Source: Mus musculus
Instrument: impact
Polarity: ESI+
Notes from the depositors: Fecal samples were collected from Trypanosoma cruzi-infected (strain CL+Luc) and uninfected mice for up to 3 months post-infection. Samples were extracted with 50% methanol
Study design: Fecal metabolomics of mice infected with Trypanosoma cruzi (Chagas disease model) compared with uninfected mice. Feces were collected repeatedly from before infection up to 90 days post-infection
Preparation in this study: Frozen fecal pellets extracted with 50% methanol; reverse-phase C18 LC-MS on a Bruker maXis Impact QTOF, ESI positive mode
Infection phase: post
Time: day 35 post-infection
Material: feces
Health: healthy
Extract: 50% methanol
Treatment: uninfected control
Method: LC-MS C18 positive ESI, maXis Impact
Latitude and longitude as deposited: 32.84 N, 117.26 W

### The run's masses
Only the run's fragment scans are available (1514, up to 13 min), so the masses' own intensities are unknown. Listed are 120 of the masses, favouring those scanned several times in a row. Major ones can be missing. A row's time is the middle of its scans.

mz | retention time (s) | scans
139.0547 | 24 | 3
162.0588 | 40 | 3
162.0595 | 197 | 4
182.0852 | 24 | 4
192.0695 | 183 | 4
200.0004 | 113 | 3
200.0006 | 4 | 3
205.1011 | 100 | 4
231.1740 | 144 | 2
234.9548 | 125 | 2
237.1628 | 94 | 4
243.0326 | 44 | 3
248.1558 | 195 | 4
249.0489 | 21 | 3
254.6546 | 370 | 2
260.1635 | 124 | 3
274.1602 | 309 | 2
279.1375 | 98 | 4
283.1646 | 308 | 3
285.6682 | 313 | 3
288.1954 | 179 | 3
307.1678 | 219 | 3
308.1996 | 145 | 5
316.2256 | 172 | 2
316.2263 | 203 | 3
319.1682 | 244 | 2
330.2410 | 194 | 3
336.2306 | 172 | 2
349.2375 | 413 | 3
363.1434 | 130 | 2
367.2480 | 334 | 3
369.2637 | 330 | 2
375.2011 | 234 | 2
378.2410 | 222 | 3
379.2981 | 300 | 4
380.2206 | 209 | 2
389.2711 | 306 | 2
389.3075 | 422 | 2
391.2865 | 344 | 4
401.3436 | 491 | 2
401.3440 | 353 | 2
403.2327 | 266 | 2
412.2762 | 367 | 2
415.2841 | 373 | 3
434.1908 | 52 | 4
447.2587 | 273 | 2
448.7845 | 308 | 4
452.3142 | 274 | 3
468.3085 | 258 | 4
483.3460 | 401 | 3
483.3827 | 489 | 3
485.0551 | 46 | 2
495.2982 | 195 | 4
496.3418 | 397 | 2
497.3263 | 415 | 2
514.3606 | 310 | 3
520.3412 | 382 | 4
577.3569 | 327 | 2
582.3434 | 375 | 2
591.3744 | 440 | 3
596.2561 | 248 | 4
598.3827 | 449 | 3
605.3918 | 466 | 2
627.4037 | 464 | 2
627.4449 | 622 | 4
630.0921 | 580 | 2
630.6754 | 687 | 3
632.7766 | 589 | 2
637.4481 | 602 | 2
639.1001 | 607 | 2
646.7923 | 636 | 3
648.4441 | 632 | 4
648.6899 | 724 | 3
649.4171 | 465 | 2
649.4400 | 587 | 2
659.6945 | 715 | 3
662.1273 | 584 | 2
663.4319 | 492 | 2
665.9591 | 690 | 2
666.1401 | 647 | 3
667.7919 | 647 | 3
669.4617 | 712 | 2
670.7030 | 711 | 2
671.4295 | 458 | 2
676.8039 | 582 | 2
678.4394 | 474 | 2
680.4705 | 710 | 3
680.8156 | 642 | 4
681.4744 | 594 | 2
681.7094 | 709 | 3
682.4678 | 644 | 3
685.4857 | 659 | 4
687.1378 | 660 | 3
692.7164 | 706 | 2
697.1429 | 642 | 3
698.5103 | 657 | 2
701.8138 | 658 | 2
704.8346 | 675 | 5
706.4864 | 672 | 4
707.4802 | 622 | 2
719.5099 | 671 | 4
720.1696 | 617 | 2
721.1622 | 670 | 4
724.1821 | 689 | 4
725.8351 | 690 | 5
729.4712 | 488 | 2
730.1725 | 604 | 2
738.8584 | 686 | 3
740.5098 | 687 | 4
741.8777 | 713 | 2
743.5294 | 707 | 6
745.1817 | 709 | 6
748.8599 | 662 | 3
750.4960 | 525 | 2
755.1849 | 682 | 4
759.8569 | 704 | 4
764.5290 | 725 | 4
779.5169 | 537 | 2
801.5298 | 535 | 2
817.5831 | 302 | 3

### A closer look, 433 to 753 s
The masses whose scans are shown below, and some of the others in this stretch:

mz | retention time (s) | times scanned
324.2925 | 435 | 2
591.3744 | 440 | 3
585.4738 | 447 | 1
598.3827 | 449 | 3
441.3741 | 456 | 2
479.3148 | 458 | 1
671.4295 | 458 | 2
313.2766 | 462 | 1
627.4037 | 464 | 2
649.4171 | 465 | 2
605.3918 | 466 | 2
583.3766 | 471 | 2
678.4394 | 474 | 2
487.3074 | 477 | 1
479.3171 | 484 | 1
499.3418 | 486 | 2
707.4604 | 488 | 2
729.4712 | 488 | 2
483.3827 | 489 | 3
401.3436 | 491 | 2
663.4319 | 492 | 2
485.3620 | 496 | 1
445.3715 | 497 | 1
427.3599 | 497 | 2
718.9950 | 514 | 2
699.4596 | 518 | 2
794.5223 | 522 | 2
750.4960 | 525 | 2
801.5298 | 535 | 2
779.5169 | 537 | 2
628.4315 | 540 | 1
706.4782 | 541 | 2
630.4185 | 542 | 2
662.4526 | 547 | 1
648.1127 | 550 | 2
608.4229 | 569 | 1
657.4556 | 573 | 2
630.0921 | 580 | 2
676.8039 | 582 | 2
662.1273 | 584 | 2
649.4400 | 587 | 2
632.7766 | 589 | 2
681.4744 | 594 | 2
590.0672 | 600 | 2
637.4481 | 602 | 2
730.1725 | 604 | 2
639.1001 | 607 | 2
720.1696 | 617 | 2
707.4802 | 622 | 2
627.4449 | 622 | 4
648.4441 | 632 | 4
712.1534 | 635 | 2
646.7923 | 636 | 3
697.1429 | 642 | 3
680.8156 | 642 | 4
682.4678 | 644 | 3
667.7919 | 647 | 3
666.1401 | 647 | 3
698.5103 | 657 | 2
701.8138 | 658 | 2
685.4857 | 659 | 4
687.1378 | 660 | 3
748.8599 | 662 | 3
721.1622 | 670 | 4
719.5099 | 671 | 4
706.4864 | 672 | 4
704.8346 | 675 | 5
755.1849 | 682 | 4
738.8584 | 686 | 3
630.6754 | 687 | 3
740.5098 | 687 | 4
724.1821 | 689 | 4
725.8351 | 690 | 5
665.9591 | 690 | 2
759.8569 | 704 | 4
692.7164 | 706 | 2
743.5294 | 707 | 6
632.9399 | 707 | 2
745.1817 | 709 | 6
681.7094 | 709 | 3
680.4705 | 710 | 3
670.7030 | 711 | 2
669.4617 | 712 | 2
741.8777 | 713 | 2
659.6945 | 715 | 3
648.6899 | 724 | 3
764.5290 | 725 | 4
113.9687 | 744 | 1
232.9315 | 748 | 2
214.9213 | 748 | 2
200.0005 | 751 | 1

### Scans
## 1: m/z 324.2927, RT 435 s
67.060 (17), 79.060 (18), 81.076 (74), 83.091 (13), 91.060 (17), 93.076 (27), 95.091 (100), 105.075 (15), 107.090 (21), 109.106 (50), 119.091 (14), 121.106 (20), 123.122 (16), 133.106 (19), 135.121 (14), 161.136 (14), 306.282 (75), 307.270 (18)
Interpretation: Ion formula C20H38NO2+; adduct and structure open. A better scan would help confirm this. Some main peaks are unassigned, so the spectrum may be mixed.

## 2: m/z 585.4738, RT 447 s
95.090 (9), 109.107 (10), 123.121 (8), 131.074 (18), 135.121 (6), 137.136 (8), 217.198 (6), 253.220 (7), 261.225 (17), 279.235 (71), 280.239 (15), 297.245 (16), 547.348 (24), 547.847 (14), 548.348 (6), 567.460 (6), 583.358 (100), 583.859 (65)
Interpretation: Ion formula probably C34H65O7+. A better scan would help confirm this. Some main peaks are unassigned, so the spectrum may be mixed.

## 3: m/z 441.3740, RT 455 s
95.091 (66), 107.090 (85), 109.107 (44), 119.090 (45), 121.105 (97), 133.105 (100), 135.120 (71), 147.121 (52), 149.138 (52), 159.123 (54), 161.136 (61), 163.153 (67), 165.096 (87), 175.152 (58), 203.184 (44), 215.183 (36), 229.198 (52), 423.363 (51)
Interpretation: Ion formula C30H49O2+; adduct and structure open. A better scan would help confirm this. Some main peaks are unassigned, so the spectrum may be mixed.

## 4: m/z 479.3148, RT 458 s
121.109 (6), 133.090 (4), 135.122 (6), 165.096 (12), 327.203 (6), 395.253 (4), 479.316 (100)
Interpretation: Ion formula probably C29H44NaO4+. A better scan would help confirm this.

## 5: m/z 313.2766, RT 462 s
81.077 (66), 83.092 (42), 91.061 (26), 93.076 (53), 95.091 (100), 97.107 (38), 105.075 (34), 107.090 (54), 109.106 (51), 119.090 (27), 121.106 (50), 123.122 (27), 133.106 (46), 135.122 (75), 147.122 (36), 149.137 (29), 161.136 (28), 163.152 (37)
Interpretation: Ion formula probably C19H37O3+. A better scan would help confirm this. Some main peaks are unassigned, so the spectrum may be mixed.

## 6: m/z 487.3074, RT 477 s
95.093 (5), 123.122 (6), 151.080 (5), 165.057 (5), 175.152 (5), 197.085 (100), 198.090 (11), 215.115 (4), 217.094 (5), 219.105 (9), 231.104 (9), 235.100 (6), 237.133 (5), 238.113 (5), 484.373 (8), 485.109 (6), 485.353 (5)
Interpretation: Ion formula C29H43O6+; adduct and structure open. A better scan would help confirm this. Some main peaks are unassigned, so the spectrum may be mixed.

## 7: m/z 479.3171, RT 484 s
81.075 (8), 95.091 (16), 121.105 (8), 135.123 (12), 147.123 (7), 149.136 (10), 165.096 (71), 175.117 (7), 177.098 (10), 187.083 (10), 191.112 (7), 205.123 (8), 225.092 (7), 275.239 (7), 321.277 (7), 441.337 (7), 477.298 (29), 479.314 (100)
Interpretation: Ion formula probably C29H44NaO4+.

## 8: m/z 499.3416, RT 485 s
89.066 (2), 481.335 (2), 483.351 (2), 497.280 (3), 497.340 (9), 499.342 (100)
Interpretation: Ion formula probably C29H48NaO5+. A better scan would help confirm this.

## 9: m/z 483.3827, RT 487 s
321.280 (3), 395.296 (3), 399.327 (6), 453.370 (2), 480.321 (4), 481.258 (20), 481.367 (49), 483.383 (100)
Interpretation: Ion formula probably C30H52NaO3+. A better scan would help confirm this.

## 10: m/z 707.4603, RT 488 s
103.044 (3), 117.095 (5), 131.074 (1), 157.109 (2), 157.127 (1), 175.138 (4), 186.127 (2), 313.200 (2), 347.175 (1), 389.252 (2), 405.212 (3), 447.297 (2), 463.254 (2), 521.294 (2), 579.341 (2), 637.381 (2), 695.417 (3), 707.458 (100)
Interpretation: Ion formula probably C34H68NaO13+. A better scan would help confirm this.

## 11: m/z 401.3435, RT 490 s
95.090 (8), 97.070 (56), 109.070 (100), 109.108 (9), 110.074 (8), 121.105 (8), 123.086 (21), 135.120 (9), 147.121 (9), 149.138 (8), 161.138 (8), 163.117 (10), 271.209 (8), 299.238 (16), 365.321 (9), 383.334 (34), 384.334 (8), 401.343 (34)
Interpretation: C27H45O2+; most likely C27H44O2 as [M+H]+. No structure assigned. Some main peaks are unassigned, so the spectrum may be mixed.

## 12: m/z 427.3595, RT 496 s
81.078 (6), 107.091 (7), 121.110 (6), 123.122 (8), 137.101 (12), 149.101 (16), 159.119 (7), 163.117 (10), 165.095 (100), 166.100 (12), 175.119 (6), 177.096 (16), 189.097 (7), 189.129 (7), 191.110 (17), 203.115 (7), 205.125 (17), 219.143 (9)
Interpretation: Ion formula probably C29H47O2+. A better scan would help confirm this. Some main peaks are unassigned, so the spectrum may be mixed.

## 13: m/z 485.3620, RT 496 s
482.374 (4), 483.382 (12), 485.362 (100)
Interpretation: Ion formula C29H50NaO4+; adduct and structure open. This ion alone may not settle the call.

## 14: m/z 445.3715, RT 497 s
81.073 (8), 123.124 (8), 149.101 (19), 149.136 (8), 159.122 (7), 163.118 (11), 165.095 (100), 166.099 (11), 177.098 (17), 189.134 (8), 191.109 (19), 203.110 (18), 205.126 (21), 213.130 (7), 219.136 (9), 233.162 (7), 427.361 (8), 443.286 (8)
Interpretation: Ion formula C29H49O3+; adduct and structure open. A better scan would help confirm this. Some main peaks are unassigned, so the spectrum may be mixed.

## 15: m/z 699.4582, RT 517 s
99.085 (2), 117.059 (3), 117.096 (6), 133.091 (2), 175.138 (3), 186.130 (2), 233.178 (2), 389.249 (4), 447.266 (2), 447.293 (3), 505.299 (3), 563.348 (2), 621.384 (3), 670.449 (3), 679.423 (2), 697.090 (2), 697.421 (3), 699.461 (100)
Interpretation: No annotation.

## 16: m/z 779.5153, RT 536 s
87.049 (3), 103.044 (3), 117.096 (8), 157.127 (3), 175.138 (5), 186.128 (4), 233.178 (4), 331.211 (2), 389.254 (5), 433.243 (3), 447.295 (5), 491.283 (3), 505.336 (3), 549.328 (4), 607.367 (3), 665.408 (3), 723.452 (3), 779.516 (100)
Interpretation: Precursor loses C4H8 to 723.452.

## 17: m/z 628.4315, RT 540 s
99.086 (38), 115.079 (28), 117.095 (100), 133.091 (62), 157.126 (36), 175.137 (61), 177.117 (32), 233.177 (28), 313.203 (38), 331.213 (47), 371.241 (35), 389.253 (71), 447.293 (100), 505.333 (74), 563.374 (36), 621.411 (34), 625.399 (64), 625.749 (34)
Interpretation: Reads as siloxane background ion. A better scan would help confirm this.

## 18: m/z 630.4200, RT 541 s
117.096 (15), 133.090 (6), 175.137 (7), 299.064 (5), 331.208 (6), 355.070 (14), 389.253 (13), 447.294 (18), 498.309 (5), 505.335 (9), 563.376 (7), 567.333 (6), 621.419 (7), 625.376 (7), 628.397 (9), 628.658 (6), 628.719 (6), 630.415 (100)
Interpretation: Reads as siloxane background ion. A better scan would help confirm this.

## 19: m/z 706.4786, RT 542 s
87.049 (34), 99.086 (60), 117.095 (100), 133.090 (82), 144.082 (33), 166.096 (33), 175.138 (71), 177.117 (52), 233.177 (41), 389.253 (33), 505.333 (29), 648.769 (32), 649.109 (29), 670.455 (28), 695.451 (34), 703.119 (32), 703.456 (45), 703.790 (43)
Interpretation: Precursor loses 2 H2O to 670.455. Small ions: 144.082 C10H10N+.

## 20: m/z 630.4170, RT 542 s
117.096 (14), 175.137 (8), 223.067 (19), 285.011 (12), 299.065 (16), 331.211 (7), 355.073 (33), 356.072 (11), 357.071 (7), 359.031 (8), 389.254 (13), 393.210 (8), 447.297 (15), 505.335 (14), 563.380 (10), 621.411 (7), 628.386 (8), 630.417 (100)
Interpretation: Reads as siloxane background ion.

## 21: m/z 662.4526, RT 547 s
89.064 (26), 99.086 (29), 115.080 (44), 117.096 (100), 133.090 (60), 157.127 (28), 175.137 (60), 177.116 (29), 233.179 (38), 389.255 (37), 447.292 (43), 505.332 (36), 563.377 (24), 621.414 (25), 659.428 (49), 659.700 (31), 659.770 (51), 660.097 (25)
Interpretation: Ion formula probably C34H64NO11+. The call may need more than this one scan.

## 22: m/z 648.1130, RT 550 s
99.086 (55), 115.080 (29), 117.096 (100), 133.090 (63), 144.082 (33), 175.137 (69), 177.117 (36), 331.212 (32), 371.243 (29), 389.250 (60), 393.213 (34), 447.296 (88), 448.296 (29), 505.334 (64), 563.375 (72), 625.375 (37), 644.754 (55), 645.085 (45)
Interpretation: Small ions: 144.082 C10H10N+.

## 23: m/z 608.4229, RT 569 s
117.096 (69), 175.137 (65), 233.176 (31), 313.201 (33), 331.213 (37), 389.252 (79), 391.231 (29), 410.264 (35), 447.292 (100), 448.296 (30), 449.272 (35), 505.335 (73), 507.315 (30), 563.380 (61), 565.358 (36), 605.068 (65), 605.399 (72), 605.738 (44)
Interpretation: Not annotated.

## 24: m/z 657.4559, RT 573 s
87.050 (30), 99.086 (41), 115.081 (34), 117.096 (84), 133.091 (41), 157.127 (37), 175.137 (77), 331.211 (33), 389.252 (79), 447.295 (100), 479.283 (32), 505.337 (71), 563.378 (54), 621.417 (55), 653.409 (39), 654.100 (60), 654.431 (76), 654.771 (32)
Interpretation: Ion formula probably C34H66NaO10+. The call may need more than this one scan. Some main peaks are unassigned, so the spectrum may be mixed.

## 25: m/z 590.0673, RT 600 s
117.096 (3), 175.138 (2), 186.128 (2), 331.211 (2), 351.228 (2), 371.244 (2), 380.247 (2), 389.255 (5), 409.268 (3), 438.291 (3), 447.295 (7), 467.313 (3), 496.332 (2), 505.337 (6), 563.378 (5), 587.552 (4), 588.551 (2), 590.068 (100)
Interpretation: Reads as inorganic or metal-containing ion. A better scan would help confirm this.

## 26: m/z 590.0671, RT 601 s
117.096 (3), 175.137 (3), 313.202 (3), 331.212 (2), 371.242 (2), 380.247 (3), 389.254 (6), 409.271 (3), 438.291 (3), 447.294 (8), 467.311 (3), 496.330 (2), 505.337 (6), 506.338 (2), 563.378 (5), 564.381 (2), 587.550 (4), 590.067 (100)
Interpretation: Reads as inorganic or metal-containing ion. A better scan would help confirm this.

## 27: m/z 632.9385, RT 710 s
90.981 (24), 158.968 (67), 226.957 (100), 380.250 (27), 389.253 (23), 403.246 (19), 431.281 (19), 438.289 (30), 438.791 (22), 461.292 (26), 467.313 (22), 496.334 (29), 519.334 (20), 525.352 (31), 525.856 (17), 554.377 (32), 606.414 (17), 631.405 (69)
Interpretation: Reads as inorganic or metal-containing ion. A better scan would help confirm this.

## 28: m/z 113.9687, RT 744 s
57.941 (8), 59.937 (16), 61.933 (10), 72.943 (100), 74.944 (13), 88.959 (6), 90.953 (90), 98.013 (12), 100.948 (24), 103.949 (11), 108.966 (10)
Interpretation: Reads as inorganic or metal-containing ion.

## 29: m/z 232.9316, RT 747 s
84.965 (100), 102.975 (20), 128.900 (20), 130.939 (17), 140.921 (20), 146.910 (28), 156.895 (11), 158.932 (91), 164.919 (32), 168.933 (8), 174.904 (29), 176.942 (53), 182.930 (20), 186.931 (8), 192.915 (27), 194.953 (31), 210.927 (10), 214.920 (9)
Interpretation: Reads as inorganic or metal-containing ion.

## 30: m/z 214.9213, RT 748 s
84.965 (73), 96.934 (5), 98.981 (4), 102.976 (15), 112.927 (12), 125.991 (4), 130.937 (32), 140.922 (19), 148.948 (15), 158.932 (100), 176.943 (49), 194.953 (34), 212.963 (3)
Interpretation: Reads as inorganic or metal-containing ion.

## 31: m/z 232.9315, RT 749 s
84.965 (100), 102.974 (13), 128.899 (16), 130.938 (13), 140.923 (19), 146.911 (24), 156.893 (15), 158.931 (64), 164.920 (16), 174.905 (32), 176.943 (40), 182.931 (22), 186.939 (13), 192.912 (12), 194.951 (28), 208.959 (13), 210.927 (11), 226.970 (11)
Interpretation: Reads as inorganic or metal-containing ion.

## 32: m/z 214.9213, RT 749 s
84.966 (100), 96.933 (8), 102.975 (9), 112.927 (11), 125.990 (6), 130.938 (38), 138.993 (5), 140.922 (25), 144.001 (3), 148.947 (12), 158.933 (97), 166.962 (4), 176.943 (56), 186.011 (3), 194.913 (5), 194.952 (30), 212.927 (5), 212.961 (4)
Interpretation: Reads as inorganic or metal-containing ion.

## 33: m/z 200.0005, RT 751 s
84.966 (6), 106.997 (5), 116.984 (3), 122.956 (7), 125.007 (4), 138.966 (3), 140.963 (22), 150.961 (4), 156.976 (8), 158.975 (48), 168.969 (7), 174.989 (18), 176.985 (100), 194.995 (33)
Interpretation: Reads as inorganic or metal-containing ion.

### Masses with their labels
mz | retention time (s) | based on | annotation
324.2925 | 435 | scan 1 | probably C20H38NO2+ (the spectrum may be mixed)
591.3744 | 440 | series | likely a PEG-type polymer or detergent, one of a series 44.026 Da apart in neutral mass
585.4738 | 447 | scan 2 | tentatively C34H65O7+ (the spectrum may be mixed)
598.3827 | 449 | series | likely a PEG-type polymer or detergent, one of a series 44.026 Da apart in neutral mass
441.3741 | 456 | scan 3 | probably C30H49O2+ (the spectrum may be mixed)
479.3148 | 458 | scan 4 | tentatively C29H44NaO4+
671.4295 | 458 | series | likely a PEG-type polymer or detergent, one of a series 44.026 Da apart in neutral mass
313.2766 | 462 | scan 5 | tentatively C19H37O3+ (the spectrum may be mixed)
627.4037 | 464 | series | likely a PEG-type polymer or detergent, one of a series 44.026 Da apart in neutral mass
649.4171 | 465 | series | likely a PEG-type polymer or detergent, one of a series 44.026 Da apart in neutral mass
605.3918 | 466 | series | likely a PEG-type polymer or detergent, one of a series 44.026 Da apart in neutral mass
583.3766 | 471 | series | likely a PEG-type polymer or detergent, one of a series 44.026 Da apart in neutral mass
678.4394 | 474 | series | likely a PEG-type polymer or detergent, one of a series 44.026 Da apart in neutral mass
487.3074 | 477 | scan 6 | probably C29H43O6+ (the spectrum may be mixed)
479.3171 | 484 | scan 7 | tentatively C29H44NaO4+
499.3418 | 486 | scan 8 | tentatively C29H48NaO5+
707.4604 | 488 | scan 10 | tentatively C34H68NaO13+, in a PEG-type series, so probably a contaminant
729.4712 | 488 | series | likely a PEG-type polymer or detergent, one of a series 44.026 Da apart in neutral mass
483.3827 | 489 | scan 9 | tentatively C30H52NaO3+
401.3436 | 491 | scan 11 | probably C27H44O2 [M+H]+ (the spectrum may be mixed)
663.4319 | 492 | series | likely a PEG-type polymer or detergent, one of a series 44.026 Da apart in neutral mass
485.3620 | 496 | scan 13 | probably C29H50NaO4+
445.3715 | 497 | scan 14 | probably C29H49O3+ (the spectrum may be mixed)
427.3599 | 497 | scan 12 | tentatively C29H47O2+ (the spectrum may be mixed)
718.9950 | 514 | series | likely a PEG-type polymer or detergent, one of a series 44.026 Da apart in neutral mass
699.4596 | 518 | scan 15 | no label
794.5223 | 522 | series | likely a PEG-type polymer or detergent, one of a series 44.026 Da apart in neutral mass
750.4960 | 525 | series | likely a PEG-type polymer or detergent, one of a series 44.026 Da apart in neutral mass
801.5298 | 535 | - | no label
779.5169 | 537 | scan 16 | no label
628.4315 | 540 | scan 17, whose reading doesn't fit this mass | no label
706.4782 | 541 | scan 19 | no label
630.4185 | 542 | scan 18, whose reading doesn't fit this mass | no label
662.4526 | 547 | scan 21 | tentatively C34H64NO11+
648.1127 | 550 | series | likely a PEG-type polymer or detergent, one of a series 44.026 Da apart in neutral mass
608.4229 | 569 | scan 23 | no label
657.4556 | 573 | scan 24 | tentatively C34H66NaO10+ (the spectrum may be mixed), in a PEG-type series, so probably a contaminant
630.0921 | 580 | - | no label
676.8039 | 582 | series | likely a PEG-type polymer or detergent, one of a series 44.026 Da apart in neutral mass
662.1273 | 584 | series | likely a PEG-type polymer or detergent, one of a series 44.026 Da apart in neutral mass
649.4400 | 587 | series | likely a PEG-type polymer or detergent, one of a series 44.026 Da apart in neutral mass
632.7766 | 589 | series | likely a PEG-type polymer or detergent, one of a series 44.026 Da apart in neutral mass
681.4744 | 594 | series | likely a PEG-type polymer or detergent, one of a series 44.026 Da apart in neutral mass
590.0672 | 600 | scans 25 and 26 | probably an inorganic or metal-containing ion
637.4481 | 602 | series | likely a PEG-type polymer or detergent, one of a series 44.026 Da apart in neutral mass
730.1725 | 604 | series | likely a PEG-type polymer or detergent, one of a series 44.026 Da apart in neutral mass
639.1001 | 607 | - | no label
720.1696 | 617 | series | likely a PEG-type polymer or detergent, one of a series 44.026 Da apart in neutral mass
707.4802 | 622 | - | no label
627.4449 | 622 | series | likely a PEG-type polymer or detergent, one of a series 44.026 Da apart in neutral mass
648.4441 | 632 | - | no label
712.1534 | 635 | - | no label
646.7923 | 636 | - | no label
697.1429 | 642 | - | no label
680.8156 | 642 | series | likely a PEG-type polymer or detergent, one of a series 44.026 Da apart in neutral mass
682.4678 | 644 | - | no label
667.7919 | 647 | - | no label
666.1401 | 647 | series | likely a PEG-type polymer or detergent, one of a series 44.026 Da apart in neutral mass
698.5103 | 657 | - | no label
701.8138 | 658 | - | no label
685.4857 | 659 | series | likely a PEG-type polymer or detergent, one of a series 44.026 Da apart in neutral mass
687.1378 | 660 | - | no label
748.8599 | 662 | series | likely a PEG-type polymer or detergent, one of a series 44.026 Da apart in neutral mass
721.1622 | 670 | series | likely a PEG-type polymer or detergent, one of a series 44.026 Da apart in neutral mass
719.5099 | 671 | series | likely a PEG-type polymer or detergent, one of a series 44.026 Da apart in neutral mass
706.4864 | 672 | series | likely a PEG-type polymer or detergent, one of a series 44.026 Da apart in neutral mass
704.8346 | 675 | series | likely a PEG-type polymer or detergent, one of a series 44.026 Da apart in neutral mass
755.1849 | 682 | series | likely a PEG-type polymer or detergent, one of a series 44.026 Da apart in neutral mass
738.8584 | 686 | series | likely a PEG-type polymer or detergent, one of a series 44.026 Da apart in neutral mass
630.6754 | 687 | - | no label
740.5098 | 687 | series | likely a PEG-type polymer or detergent, one of a series 44.026 Da apart in neutral mass
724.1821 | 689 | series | likely a PEG-type polymer or detergent, one of a series 44.026 Da apart in neutral mass
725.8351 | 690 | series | likely a PEG-type polymer or detergent, one of a series 44.026 Da apart in neutral mass
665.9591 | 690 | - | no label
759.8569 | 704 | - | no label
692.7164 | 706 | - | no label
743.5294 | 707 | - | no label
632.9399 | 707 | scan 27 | probably an inorganic or metal-containing ion
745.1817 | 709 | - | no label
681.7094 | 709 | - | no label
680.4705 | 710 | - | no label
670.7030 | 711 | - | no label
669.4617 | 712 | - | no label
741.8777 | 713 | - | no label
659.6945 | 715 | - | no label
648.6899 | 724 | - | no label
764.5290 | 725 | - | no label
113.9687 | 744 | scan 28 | probably an inorganic or metal-containing ion
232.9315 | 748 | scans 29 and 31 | probably an inorganic or metal-containing ion
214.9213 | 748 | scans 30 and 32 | probably an inorganic or metal-containing ion
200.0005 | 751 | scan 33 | probably an inorganic or metal-containing ion